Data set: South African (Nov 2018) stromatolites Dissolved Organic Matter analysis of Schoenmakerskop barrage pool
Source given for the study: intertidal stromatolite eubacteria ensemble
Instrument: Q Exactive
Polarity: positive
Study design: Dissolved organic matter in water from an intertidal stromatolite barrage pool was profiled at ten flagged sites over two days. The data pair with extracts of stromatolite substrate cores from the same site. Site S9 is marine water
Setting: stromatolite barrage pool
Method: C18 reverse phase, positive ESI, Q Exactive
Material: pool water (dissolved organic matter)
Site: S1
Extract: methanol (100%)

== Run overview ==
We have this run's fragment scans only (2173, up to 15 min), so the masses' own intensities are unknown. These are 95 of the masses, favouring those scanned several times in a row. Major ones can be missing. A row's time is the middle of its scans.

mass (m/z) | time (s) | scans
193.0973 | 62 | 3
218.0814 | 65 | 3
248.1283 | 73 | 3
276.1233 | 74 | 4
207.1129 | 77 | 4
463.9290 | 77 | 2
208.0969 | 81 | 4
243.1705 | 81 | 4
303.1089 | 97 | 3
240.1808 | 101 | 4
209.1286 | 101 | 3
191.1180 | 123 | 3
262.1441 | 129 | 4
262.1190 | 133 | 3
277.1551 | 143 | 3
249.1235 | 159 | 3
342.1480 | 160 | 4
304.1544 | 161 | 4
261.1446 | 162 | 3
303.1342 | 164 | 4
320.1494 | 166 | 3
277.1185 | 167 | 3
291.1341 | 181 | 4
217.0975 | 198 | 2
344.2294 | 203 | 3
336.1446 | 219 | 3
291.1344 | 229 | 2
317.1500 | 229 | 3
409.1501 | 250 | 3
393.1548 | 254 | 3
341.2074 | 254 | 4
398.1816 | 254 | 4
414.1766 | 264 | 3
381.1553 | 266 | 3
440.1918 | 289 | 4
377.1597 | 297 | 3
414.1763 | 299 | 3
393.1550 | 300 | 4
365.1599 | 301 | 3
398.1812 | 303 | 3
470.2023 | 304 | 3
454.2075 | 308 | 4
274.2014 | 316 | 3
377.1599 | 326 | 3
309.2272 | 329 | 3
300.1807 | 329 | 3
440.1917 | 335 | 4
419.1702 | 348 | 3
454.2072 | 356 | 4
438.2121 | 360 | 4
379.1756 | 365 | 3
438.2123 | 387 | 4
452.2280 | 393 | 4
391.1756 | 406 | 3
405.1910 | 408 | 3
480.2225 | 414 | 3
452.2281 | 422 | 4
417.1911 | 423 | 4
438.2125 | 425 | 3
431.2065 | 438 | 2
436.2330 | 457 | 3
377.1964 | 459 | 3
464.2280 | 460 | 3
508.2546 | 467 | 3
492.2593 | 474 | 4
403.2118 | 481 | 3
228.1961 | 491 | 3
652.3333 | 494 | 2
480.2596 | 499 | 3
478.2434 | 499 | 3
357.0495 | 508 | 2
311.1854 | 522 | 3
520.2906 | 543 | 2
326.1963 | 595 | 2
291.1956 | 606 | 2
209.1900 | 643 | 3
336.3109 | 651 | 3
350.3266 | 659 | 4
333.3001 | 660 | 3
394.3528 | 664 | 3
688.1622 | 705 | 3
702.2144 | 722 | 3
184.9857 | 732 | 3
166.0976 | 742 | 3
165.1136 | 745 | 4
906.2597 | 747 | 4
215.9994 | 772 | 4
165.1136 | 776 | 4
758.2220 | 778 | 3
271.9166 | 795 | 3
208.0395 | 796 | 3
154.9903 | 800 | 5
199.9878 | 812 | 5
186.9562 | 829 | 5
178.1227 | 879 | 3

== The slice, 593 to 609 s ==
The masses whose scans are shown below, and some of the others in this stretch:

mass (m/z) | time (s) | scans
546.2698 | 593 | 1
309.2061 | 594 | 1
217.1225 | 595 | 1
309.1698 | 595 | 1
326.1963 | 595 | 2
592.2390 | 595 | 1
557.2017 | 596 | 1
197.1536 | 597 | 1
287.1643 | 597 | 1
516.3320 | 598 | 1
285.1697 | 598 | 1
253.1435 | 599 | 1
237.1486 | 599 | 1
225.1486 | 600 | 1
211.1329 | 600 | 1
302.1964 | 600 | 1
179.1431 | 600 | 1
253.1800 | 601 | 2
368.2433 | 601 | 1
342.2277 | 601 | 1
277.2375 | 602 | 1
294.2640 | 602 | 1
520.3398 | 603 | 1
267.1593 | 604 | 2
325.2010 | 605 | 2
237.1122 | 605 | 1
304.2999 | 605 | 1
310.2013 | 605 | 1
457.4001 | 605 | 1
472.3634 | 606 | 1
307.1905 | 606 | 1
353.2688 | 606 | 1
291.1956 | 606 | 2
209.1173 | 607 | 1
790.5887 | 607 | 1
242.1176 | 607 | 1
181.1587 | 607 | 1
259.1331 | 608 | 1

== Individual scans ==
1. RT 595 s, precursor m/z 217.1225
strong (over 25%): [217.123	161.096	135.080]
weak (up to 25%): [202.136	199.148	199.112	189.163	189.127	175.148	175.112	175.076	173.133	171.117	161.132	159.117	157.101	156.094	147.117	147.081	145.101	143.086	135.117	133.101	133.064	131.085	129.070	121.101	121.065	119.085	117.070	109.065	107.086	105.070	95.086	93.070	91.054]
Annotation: The ion is C14H17O2+.
Peaks:
- 217.123 C14H17O2+ precursor
- 199.112 C14H15O+ (loss of H2O)
- 189.127 C13H17O+ (loss of CO)
- 175.112 C12H15O+ (loss of C2H2O)
- 175.076 C11H11O2+ (loss of C3H6)
- 173.133 C13H17+ (loss of CO2)
- 171.117 C13H15+ (loss of CH2O2)
- 161.132 C12H17+ (loss of C2O2)
- 161.096 C11H13O+ (loss of C3H4O)
- 159.117 C12H15+ (loss of C2H2O2)
- 157.101 C12H13+ (loss of C2H4O2)
- 147.117 C11H15+ (loss of C3H2O2)
- 147.081 C10H11O+ (loss of C4H6O)
- 145.101 C11H13+ (loss of C3H4O2)
- 143.086 C11H11+ (loss of C3H6O2)
- 135.117 C10H15+ (loss of C4H2O2)
- 135.080 C9H11O+ (loss of C5H6O)
- 133.101 C10H13+ (loss of C4H4O2)
- 133.064 C9H9O+ (loss of C5H8O)
- 131.085 C10H11+ (loss of C4H6O2)
- 129.070 C10H9+ (loss of C4H8O2)
- 121.101 C9H13+ (loss of C5H4O2)
- 121.065 C8H9O+ (loss of C6H8O)
- 119.085 C9H11+ (loss of C5H6O2)
- 117.070 C9H9+
- 109.065 C7H9O+
- 107.086 C8H11+
- 105.070 C8H9+
- 95.086 C7H11+
- 93.070 C7H9+
- 91.054 C7H7+

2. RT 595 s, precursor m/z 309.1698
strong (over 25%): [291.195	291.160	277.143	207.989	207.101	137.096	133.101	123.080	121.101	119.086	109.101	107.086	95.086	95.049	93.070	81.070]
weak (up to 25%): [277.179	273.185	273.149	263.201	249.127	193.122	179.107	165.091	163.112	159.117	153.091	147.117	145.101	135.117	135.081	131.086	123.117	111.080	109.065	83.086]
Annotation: The ion is C17H25O5+.
Peaks:
- 277.143 C16H21O4+ (loss of CH4O)
- 273.149 C17H21O3+ (loss of 2 H2O)
- 207.101 C12H15O3+
- 193.122 C12H17O2+
- 179.107 C11H15O2+
- 165.091 C10H13O2+
- 163.112 C11H15O+
- 159.117 C12H15+
- 153.091 C9H13O2+
- 147.117 C11H15+
- 145.101 C11H13+
- 137.096 C9H13O+
- 135.117 C10H15+
- 135.081 C9H11O+
- 133.101 C10H13+
- 131.086 C10H11+
- 123.117 C9H15+
- 123.080 C8H11O+
- 121.101 C9H13+
- 119.086 C9H11+
- 111.080 C7H11O+
- 109.101 C8H13+
- 109.065 C7H9O+
- 107.086 C8H11+
- 95.086 C7H11+
- 95.049 C6H7O+
- 93.070 C7H9+
- 83.086 C6H11+
- 81.070 C6H9+

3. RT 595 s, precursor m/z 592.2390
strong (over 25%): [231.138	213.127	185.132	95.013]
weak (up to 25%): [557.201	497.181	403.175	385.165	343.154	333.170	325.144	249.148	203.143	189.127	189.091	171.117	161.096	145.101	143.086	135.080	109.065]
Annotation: Likely formula C29H34O12 ([M+NH4]+, ion C29H38NO12+).
Peaks:
- 557.201 C29H33O11+ (loss of H2O + NH3)
- 497.181 C27H29O9+
- 403.175 C22H27O7+
- 385.165 C22H25O6+
- 343.154 C20H23O5+
- 333.170 C19H25O5+
- 325.144 C20H21O4+
- 249.148 C15H21O3+
- 231.138 C15H19O2+
- 213.127 C15H17O+
- 203.143 C14H19O+
- 189.127 C13H17O+
- 189.091 C12H13O2+
- 185.132 C14H17+
- 171.117 C13H15+
- 161.096 C11H13O+
- 145.101 C11H13+
- 143.086 C11H11+
- 135.080 C9H11O+
- 109.065 C7H9O+
- 95.013 C5H3O2+

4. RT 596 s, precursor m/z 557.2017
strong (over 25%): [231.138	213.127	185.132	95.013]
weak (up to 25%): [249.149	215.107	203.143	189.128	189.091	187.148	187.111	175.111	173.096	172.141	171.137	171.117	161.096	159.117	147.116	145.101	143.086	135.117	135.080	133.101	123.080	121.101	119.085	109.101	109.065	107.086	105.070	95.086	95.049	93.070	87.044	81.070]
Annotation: Appears at about the same time as scan 3, and the two masses fit one molecule, C29H34O12, as [M+NH4]+ there and [M+H-H2O]+ here. So this ion is probably C29H33O11+.
Peaks:
- 249.149 C15H21O3+
- 231.138 C15H19O2+
- 215.107 C14H15O2+
- 213.127 C15H17O+
- 203.143 C14H19O+
- 189.128 C13H17O+
- 189.091 C12H13O2+
- 187.148 C14H19+
- 187.111 C13H15O+
- 185.132 C14H17+
- 175.111 C12H15O+
- 173.096 C12H13O+
- 171.137 C10H19O2+
- 171.117 C13H15+
- 161.096 C11H13O+
- 159.117 C12H15+
- 147.116 C11H15+
- 145.101 C11H13+
- 143.086 C11H11+
- 135.117 C10H15+
- 135.080 C9H11O+
- 133.101 C10H13+
- 123.080 C8H11O+
- 121.101 C9H13+
- 119.085 C9H11+
- 109.101 C8H13+
- 109.065 C7H9O+
- 107.086 C8H11+
- 105.070 C8H9+
- 95.086 C7H11+
- 95.049 C6H7O+
- 95.013 C5H3O2+
- 93.070 C7H9+
- 87.044 C4H7O2+
- 81.070 C6H9+

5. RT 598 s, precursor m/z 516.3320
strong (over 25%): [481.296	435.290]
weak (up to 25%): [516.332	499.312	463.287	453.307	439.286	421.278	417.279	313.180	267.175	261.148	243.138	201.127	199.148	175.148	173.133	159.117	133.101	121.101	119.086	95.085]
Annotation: Likely formula C30H42O6 ([M+NH4]+, ion C30H46NO6+).
Peaks:
- 516.332 C30H46NO6+ precursor
- 481.296 C30H41O5+ (loss of H2O + NH3)
- 435.290 C29H39O3+
- 417.279 C29H37O2+
- 313.180 C20H25O3+
- 267.175 C19H23O+
- 261.148 C16H21O3+
- 243.138 C16H19O2+
- 201.127 C14H17O+
- 199.148 C15H19+
- 175.148 C13H19+
- 173.133 C13H17+
- 159.117 C12H15+
- 133.101 C10H13+
- 121.101 C9H13+
- 119.086 C9H11+
- 95.085 C7H11+

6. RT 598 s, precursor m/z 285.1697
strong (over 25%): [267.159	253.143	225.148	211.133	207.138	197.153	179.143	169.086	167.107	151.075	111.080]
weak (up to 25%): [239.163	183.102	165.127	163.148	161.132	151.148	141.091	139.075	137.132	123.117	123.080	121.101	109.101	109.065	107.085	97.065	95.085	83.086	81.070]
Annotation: The ion is C15H25O5+.
Peaks:
- 267.159 C15H23O4+ (loss of H2O)
- 253.143 C14H21O4+ (loss of CH4O)
- 239.163 C14H23O3+ (loss of CH2O2)
- 225.148 C13H21O3+ (loss of C2H4O2)
- 211.133 C12H19O3+ (loss of C3H6O2)
- 207.138 C13H19O2+ (loss of C2H6O3)
- 197.153 C12H21O2+ (loss of C3H4O3)
- 183.102 C10H15O3+
- 179.143 C12H19O+
- 169.086 C9H13O3+
- 167.107 C10H15O2+
- 165.127 C11H17O+
- 163.148 C12H19+
- 161.132 C12H17+
- 151.148 C11H19+
- 151.075 C9H11O2+
- 141.091 C8H13O2+
- 139.075 C8H11O2+
- 137.132 C10H17+
- 123.117 C9H15+
- 123.080 C8H11O+
- 121.101 C9H13+
- 111.080 C7H11O+
- 109.101 C8H13+
- 109.065 C7H9O+
- 107.085 C8H11+
- 97.065 C6H9O+
- 95.085 C7H11+
- 83.086 C6H11+
- 81.070 C6H9+

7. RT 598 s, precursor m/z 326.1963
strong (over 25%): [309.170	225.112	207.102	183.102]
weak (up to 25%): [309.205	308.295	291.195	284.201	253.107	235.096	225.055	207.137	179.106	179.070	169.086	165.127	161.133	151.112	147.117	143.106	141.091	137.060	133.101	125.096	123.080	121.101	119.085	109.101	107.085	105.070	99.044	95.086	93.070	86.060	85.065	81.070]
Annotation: The ion is C17H28NO5+.
Peaks:
- 309.170 C17H25O5+ (loss of NH3)
- 253.107 C13H17O5+ (loss of C4H11N)
- 225.112 C12H17O4+
- 207.137 C13H19O2+
- 207.102 C12H15O3+
- 183.102 C10H15O3+
- 179.106 C11H15O2+
- 179.070 C10H11O3+
- 169.086 C9H13O3+
- 165.127 C11H17O+
- 161.133 C12H17+
- 151.112 C10H15O+
- 147.117 C11H15+
- 143.106 C8H15O2+
- 141.091 C8H13O2+
- 137.060 C8H9O2+
- 133.101 C10H13+
- 125.096 C8H13O+
- 123.080 C8H11O+
- 121.101 C9H13+
- 119.085 C9H11+
- 109.101 C8H13+
- 107.085 C8H11+
- 105.070 C8H9+
- 99.044 C5H7O2+
- 95.086 C7H11+
- 93.070 C7H9+
- 85.065 C5H9O+
- 81.070 C6H9+

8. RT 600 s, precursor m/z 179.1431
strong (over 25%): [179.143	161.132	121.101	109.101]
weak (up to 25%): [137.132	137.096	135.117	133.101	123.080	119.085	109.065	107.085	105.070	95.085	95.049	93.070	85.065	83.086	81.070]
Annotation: The ion is C12H19O+.
Peaks:
- 179.143 C12H19O+ precursor
- 161.132 C12H17+ (loss of H2O)
- 137.132 C10H17+ (loss of C2H2O)
- 137.096 C9H13O+ (loss of C3H6)
- 135.117 C10H15+ (loss of C2H4O)
- 133.101 C10H13+ (loss of C2H6O)
- 123.080 C8H11O+ (loss of C4H8)
- 121.101 C9H13+ (loss of C3H6O)
- 119.085 C9H11+ (loss of C3H8O)
- 109.101 C8H13+ (loss of C4H6O)
- 109.065 C7H9O+ (loss of C5H10)
- 107.085 C8H11+ (loss of C4H8O)
- 105.070 C8H9+ (loss of C4H10O)
- 95.085 C7H11+ (loss of C5H8O)
- 95.049 C6H7O+ (loss of C6H12)
- 93.070 C7H9+ (loss of C5H10O)
- 85.065 C5H9O+ (loss of C7H10)
- 83.086 C6H11+ (loss of C6H8O)
- 81.070 C6H9+ (loss of C6H10O)

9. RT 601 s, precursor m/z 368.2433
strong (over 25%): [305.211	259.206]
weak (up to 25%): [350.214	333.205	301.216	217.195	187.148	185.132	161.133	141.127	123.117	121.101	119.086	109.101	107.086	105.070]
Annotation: Likely formula C20H30O5 ([M+NH4]+, ion C20H34NO5+).
Peaks:
- 305.211 C19H29O3+ (loss of CH5NO2)
- 259.206 C18H27O+
- 217.195 C16H25+
- 187.148 C14H19+
- 185.132 C14H17+
- 161.133 C12H17+
- 141.127 C9H17O+
- 123.117 C9H15+
- 121.101 C9H13+
- 119.086 C9H11+
- 109.101 C8H13+
- 107.086 C8H11+
- 105.070 C8H9+

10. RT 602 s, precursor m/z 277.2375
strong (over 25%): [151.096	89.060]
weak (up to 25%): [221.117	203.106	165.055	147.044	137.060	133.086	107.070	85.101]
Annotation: Tentatively 2-[2-(2-nonoxyethoxy)ethoxy]ethanol, CCCCCCCCCOCCOCCOCCO (C15H32O4, [M+H]+).
Peaks:
- 151.096 C6H15O4+
- 107.070 C4H11O3+
- 85.101 C6H13+
Chance of each structure for C15H32O4 [M+H]+:
- 2-[2-(2-nonoxyethoxy)ethoxy]ethanol, CCCCCCCCCOCCOCCOCCO, p=62%
- something else, p=38%

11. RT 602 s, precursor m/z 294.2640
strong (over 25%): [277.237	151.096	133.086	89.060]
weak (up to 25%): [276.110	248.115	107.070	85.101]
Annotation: Appears at about the same time as scan 10, and the two masses fit one molecule, C15H32O4, as [M+H]+ there and [M+NH4]+ here. So this ion is probably C15H36NO4+.
Peaks:
- 277.237 C15H33O4+ (loss of NH3)
- 151.096 C6H15O4+
- 107.070 C4H11O3+
- 85.101 C6H13+
Chance of each structure for C15H32O4 [M+NH4]+:
- 2-[2-(2-nonoxyethoxy)ethoxy]ethanol, CCCCCCCCCOCCOCCOCCO, p=45%
- 2-[2-[2-(7-methyloctoxy)ethoxy]ethoxy]ethanol, CC(C)CCCCCCOCCOCCOCCO, p=4%
- something else, p=51%

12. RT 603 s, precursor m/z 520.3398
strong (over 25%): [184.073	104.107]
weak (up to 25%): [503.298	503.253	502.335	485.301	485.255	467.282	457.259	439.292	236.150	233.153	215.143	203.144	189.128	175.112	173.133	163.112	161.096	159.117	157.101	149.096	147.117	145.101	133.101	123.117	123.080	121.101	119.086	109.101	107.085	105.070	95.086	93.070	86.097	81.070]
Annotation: Lipid: LPC 18:2 (C26H50NO7P, [M+H]+).
Peaks:
- 233.153 C15H21O2+
- 215.143 C15H19O+
- 203.144 C14H19O+
- 189.128 C13H17O+
- 184.073 C5H15NO4P+
- 175.112 C12H15O+
- 173.133 C13H17+
- 163.112 C11H15O+
- 161.096 C11H13O+
- 159.117 C12H15+
- 157.101 C12H13+
- 149.096 C10H13O+
- 147.117 C11H15+
- 145.101 C11H13+
- 133.101 C10H13+
- 123.117 C9H15+
- 123.080 C8H11O+
- 121.101 C9H13+
- 119.086 C9H11+
- 109.101 C8H13+
- 107.085 C8H11+
- 105.070 C8H9+
- 104.107 C5H14NO+
- 95.086 C7H11+
- 93.070 C7H9+
- 86.097 C5H12N+
- 81.070 C6H9+

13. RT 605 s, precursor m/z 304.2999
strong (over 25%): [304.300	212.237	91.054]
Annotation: The ion is C21H38N+. Likely class: Benzene and substituted derivatives.
Peaks:
- 304.300 C21H38N+ precursor
- 212.237 C14H30N+ (loss of C7H8)
- 91.054 C7H7+

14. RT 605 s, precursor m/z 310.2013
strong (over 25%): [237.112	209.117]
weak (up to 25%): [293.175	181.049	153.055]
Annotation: The ion is C17H28NO4+.
Peaks:
- 293.175 C17H25O4+ (loss of NH3)
- 237.112 C13H17O4+ (loss of C4H11N)
- 209.117 C12H17O3+
- 181.049 C9H9O4+
- 153.055 C8H9O3+

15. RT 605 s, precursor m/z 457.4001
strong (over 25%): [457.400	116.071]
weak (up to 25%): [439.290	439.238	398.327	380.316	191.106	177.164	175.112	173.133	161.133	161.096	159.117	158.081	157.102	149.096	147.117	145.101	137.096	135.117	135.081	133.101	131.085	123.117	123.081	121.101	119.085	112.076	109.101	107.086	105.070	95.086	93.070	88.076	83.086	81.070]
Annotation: Tentative composition C26H53N2O4+. This scan alone may not settle the call.
Peaks:
- 457.400 C26H53N2O4+ precursor
- 398.327 C23H44NO4+ (loss of C3H9N)
- 380.316 C23H42NO3+
- 191.106 C12H15O2+
- 177.164 C13H21+
- 175.112 C12H15O+
- 173.133 C13H17+
- 161.133 C12H17+
- 161.096 C11H13O+
- 159.117 C12H15+
- 158.081 C7H12NO3+
- 157.102 C12H13+
- 149.096 C10H13O+
- 147.117 C11H15+
- 145.101 C11H13+
- 137.096 C9H13O+
- 135.117 C10H15+
- 135.081 C9H11O+
- 133.101 C10H13+
- 131.085 C10H11+
- 123.117 C9H15+
- 123.081 C8H11O+
- 121.101 C9H13+
- 119.085 C9H11+
- 116.071 C5H10NO2+
- 112.076 C6H10NO+
- 109.101 C8H13+
- 107.086 C8H11+
- 105.070 C8H9+
- 95.086 C7H11+
- 93.070 C7H9+
- 88.076 C4H10NO+
- 83.086 C6H11+
- 81.070 C6H9+

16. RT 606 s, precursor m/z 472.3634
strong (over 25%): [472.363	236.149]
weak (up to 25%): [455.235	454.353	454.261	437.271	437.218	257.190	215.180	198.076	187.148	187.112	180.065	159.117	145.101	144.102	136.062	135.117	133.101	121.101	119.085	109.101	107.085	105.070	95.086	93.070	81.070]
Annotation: lyso-DGTS or lyso-DGTA betaine lipid; LDGTS 16:1; C26H49NO6; [M+H]+.
Peaks:
- 472.363 C26H50NO6+ precursor
- 454.353 C26H48NO5+ (loss of H2O)
- 257.190 C18H25O+
- 236.149 C10H22NO5+
- 215.180 C16H23+
- 198.076 C9H12NO4+
- 187.148 C14H19+
- 187.112 C13H15O+
- 180.065 C9H10NO3+
- 159.117 C12H15+
- 145.101 C11H13+
- 144.102 C7H14NO2+
- 135.117 C10H15+
- 133.101 C10H13+
- 121.101 C9H13+
- 119.085 C9H11+
- 109.101 C8H13+
- 107.085 C8H11+
- 105.070 C8H9+
- 95.086 C7H11+
- 93.070 C7H9+
- 81.070 C6H9+

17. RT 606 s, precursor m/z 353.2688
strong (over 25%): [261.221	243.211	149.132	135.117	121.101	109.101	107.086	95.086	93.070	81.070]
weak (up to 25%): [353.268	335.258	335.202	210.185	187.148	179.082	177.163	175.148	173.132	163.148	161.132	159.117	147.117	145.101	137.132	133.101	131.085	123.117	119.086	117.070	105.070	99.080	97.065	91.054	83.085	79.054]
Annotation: The ion is C21H37O4+. Likely class: Fatty Acyls.
Peaks:
- 353.268 C21H37O4+ precursor
- 335.258 C21H35O3+ (loss of H2O)
- 261.221 C18H29O+ (loss of C3H8O3)
- 243.211 C18H27+
- 187.148 C14H19+
- 177.163 C13H21+
- 175.148 C13H19+
- 173.132 C13H17+
- 163.148 C12H19+
- 161.132 C12H17+
- 159.117 C12H15+
- 149.132 C11H17+
- 147.117 C11H15+
- 145.101 C11H13+
- 137.132 C10H17+
- 135.117 C10H15+
- 133.101 C10H13+
- 131.085 C10H11+
- 123.117 C9H15+
- 121.101 C9H13+
- 119.086 C9H11+
- 117.070 C9H9+
- 109.101 C8H13+
- 107.086 C8H11+
- 105.070 C8H9+
- 99.080 C6H11O+
- 97.065 C6H9O+
- 95.086 C7H11+
- 93.070 C7H9+
- 91.054 C7H7+
- 83.085 C6H11+
- 81.070 C6H9+
- 79.054 C6H7+

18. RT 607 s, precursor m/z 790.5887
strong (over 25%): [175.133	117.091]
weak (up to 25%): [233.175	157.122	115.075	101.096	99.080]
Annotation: [M+NH4]+ of C39H80O14, probably CC(O)COC(C)COC(C)COC(C)COC(C)COC(C)COC(C)COC(C)COC(C)COC(C)COC(C)COC(C)COC(C)CO. Likely class: Organooxygen compounds.
Peaks:
- 233.175 C12H25O4+
- 175.133 C9H19O3+
- 157.122 C9H17O2+
- 117.091 C6H13O2+
- 115.075 C6H11O2+
- 101.096 C6H13O+
- 99.080 C6H11O+
Chance of each structure for C39H80O14 [M+NH4]+:
- CC(O)COC(C)COC(C)COC(C)COC(C)COC(C)COC(C)COC(C)COC(C)COC(C)COC(C)COC(C)COC(C)CO, p=76%
- something else, p=24%

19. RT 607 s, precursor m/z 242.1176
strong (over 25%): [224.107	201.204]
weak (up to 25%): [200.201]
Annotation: The ion is C15H16NO2+. Much of the strong signal is not assigned to this ion.

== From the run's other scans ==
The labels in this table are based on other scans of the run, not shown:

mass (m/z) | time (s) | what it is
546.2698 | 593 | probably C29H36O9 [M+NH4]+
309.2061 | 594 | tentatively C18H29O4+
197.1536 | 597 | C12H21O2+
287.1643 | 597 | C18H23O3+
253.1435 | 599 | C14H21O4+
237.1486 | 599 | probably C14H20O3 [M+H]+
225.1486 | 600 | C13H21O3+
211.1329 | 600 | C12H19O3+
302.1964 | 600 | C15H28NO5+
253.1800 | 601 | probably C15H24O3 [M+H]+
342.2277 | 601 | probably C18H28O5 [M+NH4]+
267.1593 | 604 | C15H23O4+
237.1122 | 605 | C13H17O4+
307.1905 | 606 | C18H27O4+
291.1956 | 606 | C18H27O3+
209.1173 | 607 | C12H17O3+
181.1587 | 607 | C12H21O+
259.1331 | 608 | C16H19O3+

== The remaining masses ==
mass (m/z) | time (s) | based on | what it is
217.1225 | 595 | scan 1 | C14H17O2+
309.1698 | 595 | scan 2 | C17H25O5+
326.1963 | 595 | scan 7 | C17H28NO5+
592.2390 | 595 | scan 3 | probably C29H34O12 [M+NH4]+
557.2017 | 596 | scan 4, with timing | probably [M+H-H2O]+ of the molecule that gives 592.2390 (C29H34O12)
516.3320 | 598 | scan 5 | probably C30H42O6 [M+NH4]+
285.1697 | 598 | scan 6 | C15H25O5+
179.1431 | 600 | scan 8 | C12H19O+
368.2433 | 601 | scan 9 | probably C20H30O5 [M+NH4]+
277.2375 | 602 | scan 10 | tentatively 2-[2-(2-nonoxyethoxy)ethoxy]ethanol, C15H32O4 [M+H]+, usually a lab contaminant
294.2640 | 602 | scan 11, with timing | probably [M+NH4]+ of the molecule that gives 277.2375 (tentatively 2-[2-(2-nonoxyethoxy)ethoxy]ethanol), usually a lab contaminant
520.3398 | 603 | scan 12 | LPC 18:2, C26H50NO7P [M+H]+
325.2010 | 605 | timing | probably [M+H]+ of the molecule that gives 342.2277 (C18H28O5)
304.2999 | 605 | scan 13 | C21H38N+
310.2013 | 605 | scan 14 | C17H28NO4+
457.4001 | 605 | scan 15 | tentatively C26H53N2O4+
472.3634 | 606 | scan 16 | LDGTS 16:1, C26H49NO6 [M+H]+
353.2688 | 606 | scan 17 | C21H37O4+
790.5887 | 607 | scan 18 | likely CC(O)COC(C)COC(C)COC(C)COC(C)COC(C)COC(C)COC(C)COC(C)COC(C)COC(C)COC(C)COC(C)CO, C39H80O14 [M+NH4]+, usually a lab contaminant
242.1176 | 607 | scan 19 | probably C15H16NO2+ (the spectrum may be mixed)

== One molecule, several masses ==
- At 595 s, 2 masses probably come from one molecule, C29H34O12: 592.2390 [M+NH4]+ and 557.2017 [M+H-H2O]+.
- At 601 s, 2 masses probably come from one molecule, C18H28O5: 342.2277 [M+NH4]+ and 325.2010 [M+H]+.
- At 602 s, 2 masses probably come from one molecule, tentatively 2-[2-(2-nonoxyethoxy)ethoxy]ethanol (C15H32O4), usually a lab contaminant: 277.2375 [M+H]+ and 294.2640 [M+NH4]+.